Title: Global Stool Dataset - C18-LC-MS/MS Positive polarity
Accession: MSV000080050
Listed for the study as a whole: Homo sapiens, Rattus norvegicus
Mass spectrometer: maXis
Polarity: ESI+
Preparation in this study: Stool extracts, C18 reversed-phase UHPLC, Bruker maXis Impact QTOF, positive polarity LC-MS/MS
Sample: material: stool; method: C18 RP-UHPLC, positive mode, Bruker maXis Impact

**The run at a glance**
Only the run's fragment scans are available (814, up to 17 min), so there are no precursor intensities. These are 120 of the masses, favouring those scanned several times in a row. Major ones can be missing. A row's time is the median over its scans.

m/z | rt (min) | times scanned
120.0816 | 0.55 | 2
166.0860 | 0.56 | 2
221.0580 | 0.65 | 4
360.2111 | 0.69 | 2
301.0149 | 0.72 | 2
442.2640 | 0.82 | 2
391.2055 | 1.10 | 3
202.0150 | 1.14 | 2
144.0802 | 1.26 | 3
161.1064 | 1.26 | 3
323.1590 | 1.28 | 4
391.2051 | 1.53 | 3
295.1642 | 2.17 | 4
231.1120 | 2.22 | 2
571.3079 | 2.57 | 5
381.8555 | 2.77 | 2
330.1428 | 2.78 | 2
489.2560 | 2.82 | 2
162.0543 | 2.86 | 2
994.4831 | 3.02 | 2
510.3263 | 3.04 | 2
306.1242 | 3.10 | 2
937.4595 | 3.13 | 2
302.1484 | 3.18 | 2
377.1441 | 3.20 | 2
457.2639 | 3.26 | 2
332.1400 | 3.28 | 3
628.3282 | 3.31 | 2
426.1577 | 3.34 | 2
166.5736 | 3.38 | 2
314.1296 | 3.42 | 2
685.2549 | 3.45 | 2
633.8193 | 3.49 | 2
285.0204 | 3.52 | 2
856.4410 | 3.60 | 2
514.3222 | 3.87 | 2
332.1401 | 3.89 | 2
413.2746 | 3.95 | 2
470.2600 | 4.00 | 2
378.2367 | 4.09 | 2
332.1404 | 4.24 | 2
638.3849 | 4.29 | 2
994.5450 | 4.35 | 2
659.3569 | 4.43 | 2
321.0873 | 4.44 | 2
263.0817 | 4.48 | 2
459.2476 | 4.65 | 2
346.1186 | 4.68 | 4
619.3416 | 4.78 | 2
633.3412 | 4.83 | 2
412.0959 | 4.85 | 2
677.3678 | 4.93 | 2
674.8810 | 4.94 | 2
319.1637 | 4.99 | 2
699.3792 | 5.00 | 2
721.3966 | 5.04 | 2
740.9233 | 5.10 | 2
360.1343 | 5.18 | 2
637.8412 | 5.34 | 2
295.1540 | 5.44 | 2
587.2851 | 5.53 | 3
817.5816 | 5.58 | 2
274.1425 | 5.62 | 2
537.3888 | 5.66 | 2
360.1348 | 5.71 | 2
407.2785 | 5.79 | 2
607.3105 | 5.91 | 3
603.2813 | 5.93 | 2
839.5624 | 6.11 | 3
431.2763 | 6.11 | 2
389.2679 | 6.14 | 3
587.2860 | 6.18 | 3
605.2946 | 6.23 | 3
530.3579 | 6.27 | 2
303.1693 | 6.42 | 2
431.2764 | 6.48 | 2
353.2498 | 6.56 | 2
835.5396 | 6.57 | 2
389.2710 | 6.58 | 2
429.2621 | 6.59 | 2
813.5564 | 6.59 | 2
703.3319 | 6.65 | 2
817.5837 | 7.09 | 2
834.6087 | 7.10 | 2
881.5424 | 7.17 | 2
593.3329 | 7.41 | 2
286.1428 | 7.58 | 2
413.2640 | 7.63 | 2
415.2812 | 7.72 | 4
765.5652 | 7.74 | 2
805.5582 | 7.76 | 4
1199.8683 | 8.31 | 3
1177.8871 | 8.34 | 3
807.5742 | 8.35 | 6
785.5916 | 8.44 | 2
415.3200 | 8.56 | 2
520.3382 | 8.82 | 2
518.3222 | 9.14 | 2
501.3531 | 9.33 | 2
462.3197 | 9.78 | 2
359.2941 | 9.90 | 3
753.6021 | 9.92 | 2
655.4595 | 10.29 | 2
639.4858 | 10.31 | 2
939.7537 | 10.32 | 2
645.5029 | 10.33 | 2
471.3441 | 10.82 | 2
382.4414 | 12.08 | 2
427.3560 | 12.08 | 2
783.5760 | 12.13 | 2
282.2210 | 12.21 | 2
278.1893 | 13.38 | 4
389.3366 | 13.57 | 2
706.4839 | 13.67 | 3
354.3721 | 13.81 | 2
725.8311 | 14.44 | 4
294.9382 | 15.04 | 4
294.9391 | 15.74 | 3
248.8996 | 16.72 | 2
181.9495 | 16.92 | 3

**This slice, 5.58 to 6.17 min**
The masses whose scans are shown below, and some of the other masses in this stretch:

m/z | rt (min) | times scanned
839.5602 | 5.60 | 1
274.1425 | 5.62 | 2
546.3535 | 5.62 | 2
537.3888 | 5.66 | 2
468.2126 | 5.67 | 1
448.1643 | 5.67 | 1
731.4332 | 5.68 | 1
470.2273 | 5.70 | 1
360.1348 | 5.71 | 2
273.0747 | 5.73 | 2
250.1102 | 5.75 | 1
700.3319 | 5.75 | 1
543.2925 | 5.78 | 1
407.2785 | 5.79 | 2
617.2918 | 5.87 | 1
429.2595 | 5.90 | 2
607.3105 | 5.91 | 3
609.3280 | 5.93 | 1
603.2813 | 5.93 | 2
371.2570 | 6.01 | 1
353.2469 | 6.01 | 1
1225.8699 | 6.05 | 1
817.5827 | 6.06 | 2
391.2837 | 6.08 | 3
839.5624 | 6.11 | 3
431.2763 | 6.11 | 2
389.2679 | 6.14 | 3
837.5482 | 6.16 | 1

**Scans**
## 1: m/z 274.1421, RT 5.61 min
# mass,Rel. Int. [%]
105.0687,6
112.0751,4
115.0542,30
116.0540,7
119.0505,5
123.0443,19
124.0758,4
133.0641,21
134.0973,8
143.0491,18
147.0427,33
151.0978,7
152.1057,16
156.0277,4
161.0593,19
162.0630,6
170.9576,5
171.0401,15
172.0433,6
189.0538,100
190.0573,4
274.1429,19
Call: [M+H]+ of C16H19NO3; best candidate, uncertain: O=C(C=CC=Cc1ccc(O)c(O)c1)N1CCCCC1.
Structure candidates for C16H19NO3 [M+H]+, most likely first:
  0.64 O=C(C=CC=Cc1ccc(O)c(O)c1)N1CCCCC1
  0.03 O=C(C=CC=Cc1cccc(O)c1O)N1CCCCC1 (in silico)
  0.33 none of these
Annotated peaks:
  105.0687 = C8H9+
  112.0751 = C6H10NO+
  115.0542 = C9H7+
  123.0443 = C7H7O2+
  124.0758 = C7H10NO+
  133.0641 = C9H9O+
  143.0491 = C10H7O+
  147.0427 = C9H7O2+
  152.1057 = C9H14NO+
  161.0593 = C10H9O2+
  189.0538 = C11H9O3+
  274.1429 = C16H20NO3+ (precursor)

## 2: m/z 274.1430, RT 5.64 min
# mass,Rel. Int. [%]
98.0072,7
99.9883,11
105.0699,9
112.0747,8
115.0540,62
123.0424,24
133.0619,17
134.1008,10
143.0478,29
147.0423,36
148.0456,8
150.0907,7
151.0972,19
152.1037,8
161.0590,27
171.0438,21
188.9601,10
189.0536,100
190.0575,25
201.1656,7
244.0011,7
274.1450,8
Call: Ion formula C16H20NO3+; adduct and structure open.
Annotated peaks:
  105.0699 = C8H9+
  112.0747 = C6H10NO+
  115.0540 = C9H7+
  123.0424 = C7H7O2+
  143.0478 = C10H7O+
  147.0423 = C9H7O2+
  150.0907 = C9H12NO+
  161.0590 = C10H9O2+
  171.0438 = C11H7O2+
  189.0536 = C11H9O3+
  274.1450 = C16H20NO3+ (precursor)

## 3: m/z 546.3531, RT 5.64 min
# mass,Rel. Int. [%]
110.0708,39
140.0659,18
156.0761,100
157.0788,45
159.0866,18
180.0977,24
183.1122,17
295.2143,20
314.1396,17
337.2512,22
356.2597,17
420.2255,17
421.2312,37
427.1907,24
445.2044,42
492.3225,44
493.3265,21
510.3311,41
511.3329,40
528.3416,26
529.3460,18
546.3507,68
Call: Likely His-CA, CC(CCC(=O)NC(Cc1cnc[nH]1)C(=O)O)C1CCC2C3C(O)CC4CC(O)CCC4(C)C3CC(O)C12C or a close isomer (C30H47N3O6, [M+H]+). Class: Steroids and steroid derivatives.
Structure candidates for C30H47N3O6 [M+H]+, most likely first:
  0.31 His-CA, CC(CCC(=O)NC(Cc1cnc[nH]1)C(=O)O)C1CCC2C3C(O)CC4CC(O)CCC4(C)C3CC(O)C12C
  0.13 CC(CCC(=O)c1ncc(CC(N)C(=O)O)[nH]1)C1CCC2C3C(O)CC4CC(O)CCC4(C)C3CC(O)C12C
  0.56 none of these
Annotated peaks:
  110.0708 = C5H8N3+
  156.0761 = C6H10N3O2+
  180.0977 = C5H14N3O4+
  183.1122 = C9H15N2O2+
  295.2143 = C20H27N2+
  337.2512 = C24H33O+
  421.2312 = C22H33N2O6+
  492.3225 = C30H42N3O3+
  510.3311 = C30H44N3O4+
  528.3416 = C30H46N3O5+
  529.3460 = C30H47N3O5+•
  546.3507 = C30H48N3O6+ (precursor)

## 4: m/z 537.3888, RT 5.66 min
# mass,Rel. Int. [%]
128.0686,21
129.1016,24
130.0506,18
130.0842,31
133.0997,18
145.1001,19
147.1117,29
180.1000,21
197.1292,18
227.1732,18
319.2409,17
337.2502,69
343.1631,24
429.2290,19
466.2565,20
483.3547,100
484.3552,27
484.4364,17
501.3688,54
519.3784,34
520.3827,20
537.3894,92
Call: Likely Lys-CA, CC(CCC(=O)NC(CCCCN)C(=O)O)C1CCC2C3C(O)CC4CC(O)CCC4(C)C3CC(O)C12C or a close isomer (C30H52N2O6, [M+H]+).

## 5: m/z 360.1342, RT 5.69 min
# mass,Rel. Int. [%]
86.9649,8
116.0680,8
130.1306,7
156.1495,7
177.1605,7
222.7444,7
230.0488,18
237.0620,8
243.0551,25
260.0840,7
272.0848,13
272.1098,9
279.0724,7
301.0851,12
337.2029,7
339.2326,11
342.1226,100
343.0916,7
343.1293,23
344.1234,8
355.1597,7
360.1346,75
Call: [M+H]+ of C18H18FN3O4; best candidate, uncertain: O=CN1CCN(c2cc3c(cc2F)c(=O)c(C(=O)O)cn3C2CC2)CC1.
Structure candidates for C18H18FN3O4 [M+H]+, most likely first:
  0.69 O=CN1CCN(c2cc3c(cc2F)c(=O)c(C(=O)O)cn3C2CC2)CC1
  0.31 none of these
Annotated peaks:
  301.0851 = C17H14FO4+
  342.1226 = C18H17FN3O3+
  343.1293 = C18H18FN3O3+•
  360.1346 = C18H19FN3O4+ (precursor)

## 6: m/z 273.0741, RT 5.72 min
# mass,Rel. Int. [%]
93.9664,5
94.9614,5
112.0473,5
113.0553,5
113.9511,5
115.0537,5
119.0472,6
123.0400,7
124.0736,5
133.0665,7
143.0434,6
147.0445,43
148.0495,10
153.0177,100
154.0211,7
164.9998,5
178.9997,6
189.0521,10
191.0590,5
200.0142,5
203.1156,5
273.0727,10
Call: Ion formula C15H13O5+; adduct and structure open. A better scan would help confirm this.
Structure candidates for C15H12O5 [M+H]+, most likely first:
  0.10 Naringenin chalcone, O=C(C=Cc1ccc(O)cc1)c1c(O)cc(O)cc1O
  0.08 naringenin, O=C1CC(c2ccc(O)cc2)Oc2cc(O)cc(O)c21
  0.08 5,7,3'-Trihydroxyflavanone, O=C1CC(c2cccc(O)c2)Oc2cc(O)cc(O)c21
  0.74 none of these
Annotated peaks:
  115.0537 = C9H7+
  153.0177 = C7H5O4+
  273.0727 = C15H13O5+ (precursor)

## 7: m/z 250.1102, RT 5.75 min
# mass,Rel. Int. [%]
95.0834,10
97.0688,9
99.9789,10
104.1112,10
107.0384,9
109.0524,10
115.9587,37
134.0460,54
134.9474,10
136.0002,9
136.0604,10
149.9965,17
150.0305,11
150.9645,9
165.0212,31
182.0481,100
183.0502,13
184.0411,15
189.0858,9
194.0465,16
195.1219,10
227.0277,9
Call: C11H16N5S+; most likely C11H15N5S as [M+H]+. No structure assigned. A better scan would help confirm this.
Structure candidates for C11H15N5S [M+H]+, most likely first:
  0.28 N-(3-methylbut-2-enyl)-2-methylsulfanyl-7H-purin-6-amine, CSc1nc(NCC=C(C)C)c2[nH]cnc2n1
  0.72 none of these
Annotated peaks:
  134.0460 = C5H4N5+
  136.0604 = C5H6N5+
  165.0212 = C6H5N4S+
  182.0481 = C6H8N5S+

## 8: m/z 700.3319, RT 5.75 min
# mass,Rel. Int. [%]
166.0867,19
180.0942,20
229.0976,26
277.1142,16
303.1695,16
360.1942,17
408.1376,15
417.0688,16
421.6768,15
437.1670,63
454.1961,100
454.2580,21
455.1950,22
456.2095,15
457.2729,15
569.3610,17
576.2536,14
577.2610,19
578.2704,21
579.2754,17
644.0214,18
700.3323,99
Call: Formula candidates: C42H49F2NO4P+, score 0.83. Top candidate: [M+H]+ of C42H48F2NO4P. Assuming C42H49F2NO4P+: assigned ions: 417.0688 C24H15FO4P+, 303.1695 C15H28O4P+.

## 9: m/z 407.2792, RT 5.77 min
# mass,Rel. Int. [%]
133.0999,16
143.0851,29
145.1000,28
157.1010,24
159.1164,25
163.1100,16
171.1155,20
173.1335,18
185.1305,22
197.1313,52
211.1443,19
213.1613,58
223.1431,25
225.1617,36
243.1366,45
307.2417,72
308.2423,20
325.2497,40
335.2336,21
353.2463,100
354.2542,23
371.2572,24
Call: [M+H]+ of C24H38O5. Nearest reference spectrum 3-alpha-7-beta-12-keto, CC(CCC(=O)O)C1CCC2C3C(O)CC4CC(O)CCC4(C)C3CC(=O)C12C; the fit is partial, so an isomer is as likely.
Annotated peaks:
  133.0999 = C10H13+
  143.0851 = C11H11+
  145.1000 = C11H13+
  157.1010 = C12H13+
  159.1164 = C12H15+
  163.1100 = C11H15O+
  171.1155 = C13H15+
  185.1305 = C14H17+
  197.1313 = C15H17+
  213.1613 = C16H21+
  307.2417 = C23H31+
  325.2497 = C23H33O+
  335.2336 = C24H31O+
  353.2463 = C24H33O2+
  371.2572 = C24H35O3+

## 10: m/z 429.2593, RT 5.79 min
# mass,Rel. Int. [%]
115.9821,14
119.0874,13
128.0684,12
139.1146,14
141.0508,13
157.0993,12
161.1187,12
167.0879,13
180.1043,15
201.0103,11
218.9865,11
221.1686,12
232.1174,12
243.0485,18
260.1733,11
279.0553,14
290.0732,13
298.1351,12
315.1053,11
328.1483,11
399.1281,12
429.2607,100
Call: Ion formula C24H38NaO5+; adduct and structure open. This ion alone may not settle the call. Much of the strong signal is not assigned to this ion.

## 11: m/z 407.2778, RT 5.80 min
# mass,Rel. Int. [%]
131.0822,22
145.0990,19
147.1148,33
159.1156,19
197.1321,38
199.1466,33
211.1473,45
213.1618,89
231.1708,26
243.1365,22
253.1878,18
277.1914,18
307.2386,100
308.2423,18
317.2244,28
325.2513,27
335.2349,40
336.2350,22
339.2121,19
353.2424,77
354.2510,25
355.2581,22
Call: Likely 3-alpha-7-beta-12-keto, CC(CCC(=O)O)C1CCC2C3C(O)CC4CC(O)CCC4(C)C3CC(=O)C12C or a close isomer (C24H38O5, [M+H]+). Class: Steroids and steroid derivatives.
Structure candidates for C24H38O5 [M+H]+, most likely first:
  0.45 3-alpha-7-beta-12-keto, CC(CCC(=O)O)C1CCC2C3C(O)CC4CC(O)CCC4(C)C3CC(=O)C12C
  0.05 CC(CCC(=O)O)C1CC(=O)C2C3CCC4CC(O)CCC4(C)C3CC(O)C12C
  0.50 none of these
Annotated peaks:
  159.1156 = C12H15+
  197.1321 = C15H17+
  199.1466 = C15H19+
  211.1473 = C16H19+
  213.1618 = C16H21+
  307.2386 = C23H31+
  317.2244 = C24H29+
  325.2513 = C23H33O+
  335.2349 = C24H31O+

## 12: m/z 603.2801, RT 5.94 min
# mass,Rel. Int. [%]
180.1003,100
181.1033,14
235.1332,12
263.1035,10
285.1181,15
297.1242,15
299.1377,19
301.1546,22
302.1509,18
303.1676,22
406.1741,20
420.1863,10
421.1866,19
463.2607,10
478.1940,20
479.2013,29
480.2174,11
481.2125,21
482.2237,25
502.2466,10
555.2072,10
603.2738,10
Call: Best ion formula, uncertain: C33H39N4O7+.
Annotated peaks:
  180.1003 = C10H14NO2+
  235.1332 = C17H17N+•
  285.1181 = C11H17N4O5+
  299.1377 = C17H19N2O3+
  301.1546 = C17H21N2O3+
  303.1676 = C17H23N2O3+
  406.1741 = C23H24N3O4+
  478.1940 = C26H28N3O6+
  479.2013 = C28H31O7+
  481.2125 = C30H29N2O4+
  482.2237 = C26H32N3O6+
  502.2466 = C30H34N2O5+•
  603.2738 = C33H39N4O7+ (precursor)

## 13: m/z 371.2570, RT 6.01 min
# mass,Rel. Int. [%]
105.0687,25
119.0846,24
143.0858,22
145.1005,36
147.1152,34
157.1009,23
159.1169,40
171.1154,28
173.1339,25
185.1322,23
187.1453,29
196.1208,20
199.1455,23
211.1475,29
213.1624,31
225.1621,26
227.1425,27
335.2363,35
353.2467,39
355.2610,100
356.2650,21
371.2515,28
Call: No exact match. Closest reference: 6a,12a-Dihydroxylithocholic acid, CC(CCC(=O)O)C1CCC2C3CC(O)C4CC(O)CCC4(C)C3CC(O)C12C ([M+H-2H2O]+ 373.2737), shifted by -2.0157 (-H2). Ion formula C24H35O3+. The link is tentative.
Annotated peaks:
  105.0687 = C8H9+
  119.0846 = C9H11+
  145.1005 = C11H13+
  147.1152 = C11H15+
  157.1009 = C12H13+
  159.1169 = C12H15+
  171.1154 = C13H15+
  185.1322 = C14H17+
  211.1475 = C16H19+
  213.1624 = C16H21+
  225.1621 = C17H21+
  227.1425 = C16H19O+
  335.2363 = C24H31O+
  353.2467 = C24H33O2+

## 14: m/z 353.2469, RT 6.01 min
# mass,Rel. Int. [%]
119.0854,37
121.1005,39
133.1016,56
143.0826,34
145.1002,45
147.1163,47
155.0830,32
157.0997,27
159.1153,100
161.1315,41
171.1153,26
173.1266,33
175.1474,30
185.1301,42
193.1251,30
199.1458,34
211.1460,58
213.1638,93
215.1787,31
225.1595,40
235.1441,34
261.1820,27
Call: Ion formula C24H33O2+; adduct and structure open. Class: Steroids and steroid derivatives.
Annotated peaks:
  119.0854 = C9H11+
  121.1005 = C9H13+
  145.1002 = C11H13+
  147.1163 = C11H15+
  157.0997 = C12H13+
  159.1153 = C12H15+
  161.1315 = C12H17+
  171.1153 = C13H15+
  175.1474 = C13H19+
  199.1458 = C15H19+
  211.1460 = C16H19+
  213.1638 = C16H21+
  215.1787 = C16H23+
  261.1820 = C17H25O2+

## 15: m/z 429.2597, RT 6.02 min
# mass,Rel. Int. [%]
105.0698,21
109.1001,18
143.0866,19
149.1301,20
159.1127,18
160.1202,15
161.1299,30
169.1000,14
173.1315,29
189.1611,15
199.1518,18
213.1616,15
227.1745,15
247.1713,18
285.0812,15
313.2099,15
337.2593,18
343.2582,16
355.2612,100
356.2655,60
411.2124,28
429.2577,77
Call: C24H38NaO5+; most likely C24H38O5 as [M+Na]+. No structure assigned.
Annotated peaks:
  105.0698 = C8H9+
  109.1001 = C8H13+
  169.1000 = C13H13+
  173.1315 = C13H17+
  213.1616 = C16H21+
  343.2582 = C21H36NaO2+
  355.2612 = C24H35O2+
  356.2655 = C22H37NaO2+•
  429.2577 = C24H38NaO5+ (precursor)

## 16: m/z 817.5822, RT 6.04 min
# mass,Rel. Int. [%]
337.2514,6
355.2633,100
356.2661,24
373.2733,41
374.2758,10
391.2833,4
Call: Ion formula C48H81O10+; adduct and structure open. Class: Steroids and steroid derivatives.
Annotated peaks:
  337.2514 = C24H33O+
  355.2633 = C24H35O2+
  373.2733 = C24H37O3+
  391.2833 = C24H39O4+

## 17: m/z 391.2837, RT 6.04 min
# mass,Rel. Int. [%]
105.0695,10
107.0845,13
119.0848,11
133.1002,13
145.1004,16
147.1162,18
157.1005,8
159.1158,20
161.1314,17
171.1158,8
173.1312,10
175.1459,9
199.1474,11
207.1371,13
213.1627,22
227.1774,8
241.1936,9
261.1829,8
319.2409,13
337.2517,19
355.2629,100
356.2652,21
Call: Ion formula C24H39O4+; adduct and structure open. Class: Steroids and steroid derivatives.
Annotated peaks:
  105.0695 = C8H9+
  107.0845 = C8H11+
  119.0848 = C9H11+
  133.1002 = C10H13+
  145.1004 = C11H13+
  147.1162 = C11H15+
  157.1005 = C12H13+
  159.1158 = C12H15+
  161.1314 = C12H17+
  171.1158 = C13H15+
  173.1312 = C13H17+
  199.1474 = C15H19+
  207.1371 = C13H19O2+
  213.1627 = C16H21+
  227.1774 = C17H23+
  241.1936 = C18H25+
  261.1829 = C17H25O2+
  319.2409 = C24H31+
  337.2517 = C24H33O+
  355.2629 = C24H35O2+

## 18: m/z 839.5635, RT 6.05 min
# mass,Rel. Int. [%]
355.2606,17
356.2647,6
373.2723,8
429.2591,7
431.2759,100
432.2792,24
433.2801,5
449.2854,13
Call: Ion formula C48H80NaO10+; adduct and structure open.
Annotated peaks:
  373.2723 = C24H37O3+

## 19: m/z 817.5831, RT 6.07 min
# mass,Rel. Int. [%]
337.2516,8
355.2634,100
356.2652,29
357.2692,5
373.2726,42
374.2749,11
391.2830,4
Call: Ion formula C48H81O10+; adduct and structure open. Class: Steroids and steroid derivatives.
Annotated peaks:
  337.2516 = C24H33O+
  355.2634 = C24H35O2+
  373.2726 = C24H37O3+
  391.2830 = C24H39O4+

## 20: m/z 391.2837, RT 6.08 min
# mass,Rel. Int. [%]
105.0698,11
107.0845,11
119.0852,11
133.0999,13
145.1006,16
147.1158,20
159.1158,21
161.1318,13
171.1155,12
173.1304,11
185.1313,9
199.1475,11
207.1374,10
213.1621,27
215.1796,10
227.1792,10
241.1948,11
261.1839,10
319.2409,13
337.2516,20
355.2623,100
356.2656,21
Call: Ion formula C24H39O4+; adduct and structure open.
Annotated peaks:
  105.0698 = C8H9+
  107.0845 = C8H11+
  119.0852 = C9H11+
  133.0999 = C10H13+
  145.1006 = C11H13+
  147.1158 = C11H15+
  159.1158 = C12H15+
  161.1318 = C12H17+
  171.1155 = C13H15+
  173.1304 = C13H17+
  185.1313 = C14H17+
  199.1475 = C15H19+
  207.1374 = C13H19O2+
  213.1621 = C16H21+
  215.1796 = C16H23+
  227.1792 = C17H23+
  241.1948 = C18H25+
  261.1839 = C17H25O2+
  319.2409 = C24H31+
  337.2516 = C24H33O+
  355.2623 = C24H35O2+

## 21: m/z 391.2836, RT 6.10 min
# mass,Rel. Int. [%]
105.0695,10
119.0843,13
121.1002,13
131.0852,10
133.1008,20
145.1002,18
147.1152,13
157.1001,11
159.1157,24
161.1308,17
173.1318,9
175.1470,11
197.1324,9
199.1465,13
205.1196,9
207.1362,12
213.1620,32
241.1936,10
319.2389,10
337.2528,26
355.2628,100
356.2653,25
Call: Ion formula C24H39O4+; adduct and structure open. Class: Steroids and steroid derivatives.
Annotated peaks:
  105.0695 = C8H9+
  119.0843 = C9H11+
  121.1002 = C9H13+
  131.0852 = C10H11+
  133.1008 = C10H13+
  145.1002 = C11H13+
  147.1152 = C11H15+
  157.1001 = C12H13+
  159.1157 = C12H15+
  161.1308 = C12H17+
  173.1318 = C13H17+
  175.1470 = C13H19+
  197.1324 = C15H17+
  199.1465 = C15H19+
  207.1362 = C13H19O2+
  213.1620 = C16H21+
  241.1936 = C18H25+
  319.2389 = C24H31+
  337.2528 = C24H33O+
  355.2628 = C24H35O2+

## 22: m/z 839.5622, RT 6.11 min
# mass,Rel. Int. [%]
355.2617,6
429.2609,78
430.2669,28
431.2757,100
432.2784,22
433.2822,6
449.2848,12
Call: Ion formula C48H80NaO10+; adduct and structure open. Class: Steroids and steroid derivatives.
Annotated peaks:
  355.2617 = C24H35O2+

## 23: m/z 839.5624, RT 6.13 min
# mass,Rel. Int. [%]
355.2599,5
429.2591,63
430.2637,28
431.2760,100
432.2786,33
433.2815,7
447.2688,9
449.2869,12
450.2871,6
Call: Ion formula C48H80NaO10+; adduct and structure open. Class: Steroids and steroid derivatives.

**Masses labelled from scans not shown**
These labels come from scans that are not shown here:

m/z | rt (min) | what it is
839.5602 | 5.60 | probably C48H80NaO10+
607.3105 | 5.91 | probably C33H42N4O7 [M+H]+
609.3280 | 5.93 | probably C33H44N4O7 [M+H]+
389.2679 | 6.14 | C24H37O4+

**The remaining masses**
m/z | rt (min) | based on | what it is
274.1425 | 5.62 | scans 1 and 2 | tentatively O=C(C=CC=Cc1ccc(O)c(O)c1)N1CCCCC1, C16H19NO3 [M+H]+
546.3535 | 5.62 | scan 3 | likely His-CA or an isomer, C30H47N3O6 [M+H]+
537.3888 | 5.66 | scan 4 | likely Lys-CA or an isomer, C30H52N2O6 [M+H]+
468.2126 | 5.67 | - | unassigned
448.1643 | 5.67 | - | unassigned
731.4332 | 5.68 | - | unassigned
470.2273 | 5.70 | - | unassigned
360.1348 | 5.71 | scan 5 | tentatively O=CN1CCN(c2cc3c(cc2F)c(=O)c(C(=O)O)cn3C2CC2)CC1, C18H18FN3O4 [M+H]+
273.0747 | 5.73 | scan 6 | probably C15H13O5+
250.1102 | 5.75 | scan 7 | probably C11H15N5S [M+H]+
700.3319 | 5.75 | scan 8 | unassigned
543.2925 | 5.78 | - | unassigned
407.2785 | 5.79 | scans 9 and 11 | likely 3-alpha-7-beta-12-keto or an isomer, C24H38O5 [M+H]+
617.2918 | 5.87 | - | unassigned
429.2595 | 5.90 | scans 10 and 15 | probably C24H38O5 [M+Na]+
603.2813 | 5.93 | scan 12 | tentatively C33H39N4O7+
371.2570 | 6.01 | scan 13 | C24H35O3+
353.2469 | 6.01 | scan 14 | C24H33O2+
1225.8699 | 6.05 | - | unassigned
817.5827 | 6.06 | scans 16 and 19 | C48H81O10+
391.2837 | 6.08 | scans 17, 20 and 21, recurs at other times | C24H39O4+ (perhaps background, or a peak's tail)
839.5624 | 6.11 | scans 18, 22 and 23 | C48H80NaO10+
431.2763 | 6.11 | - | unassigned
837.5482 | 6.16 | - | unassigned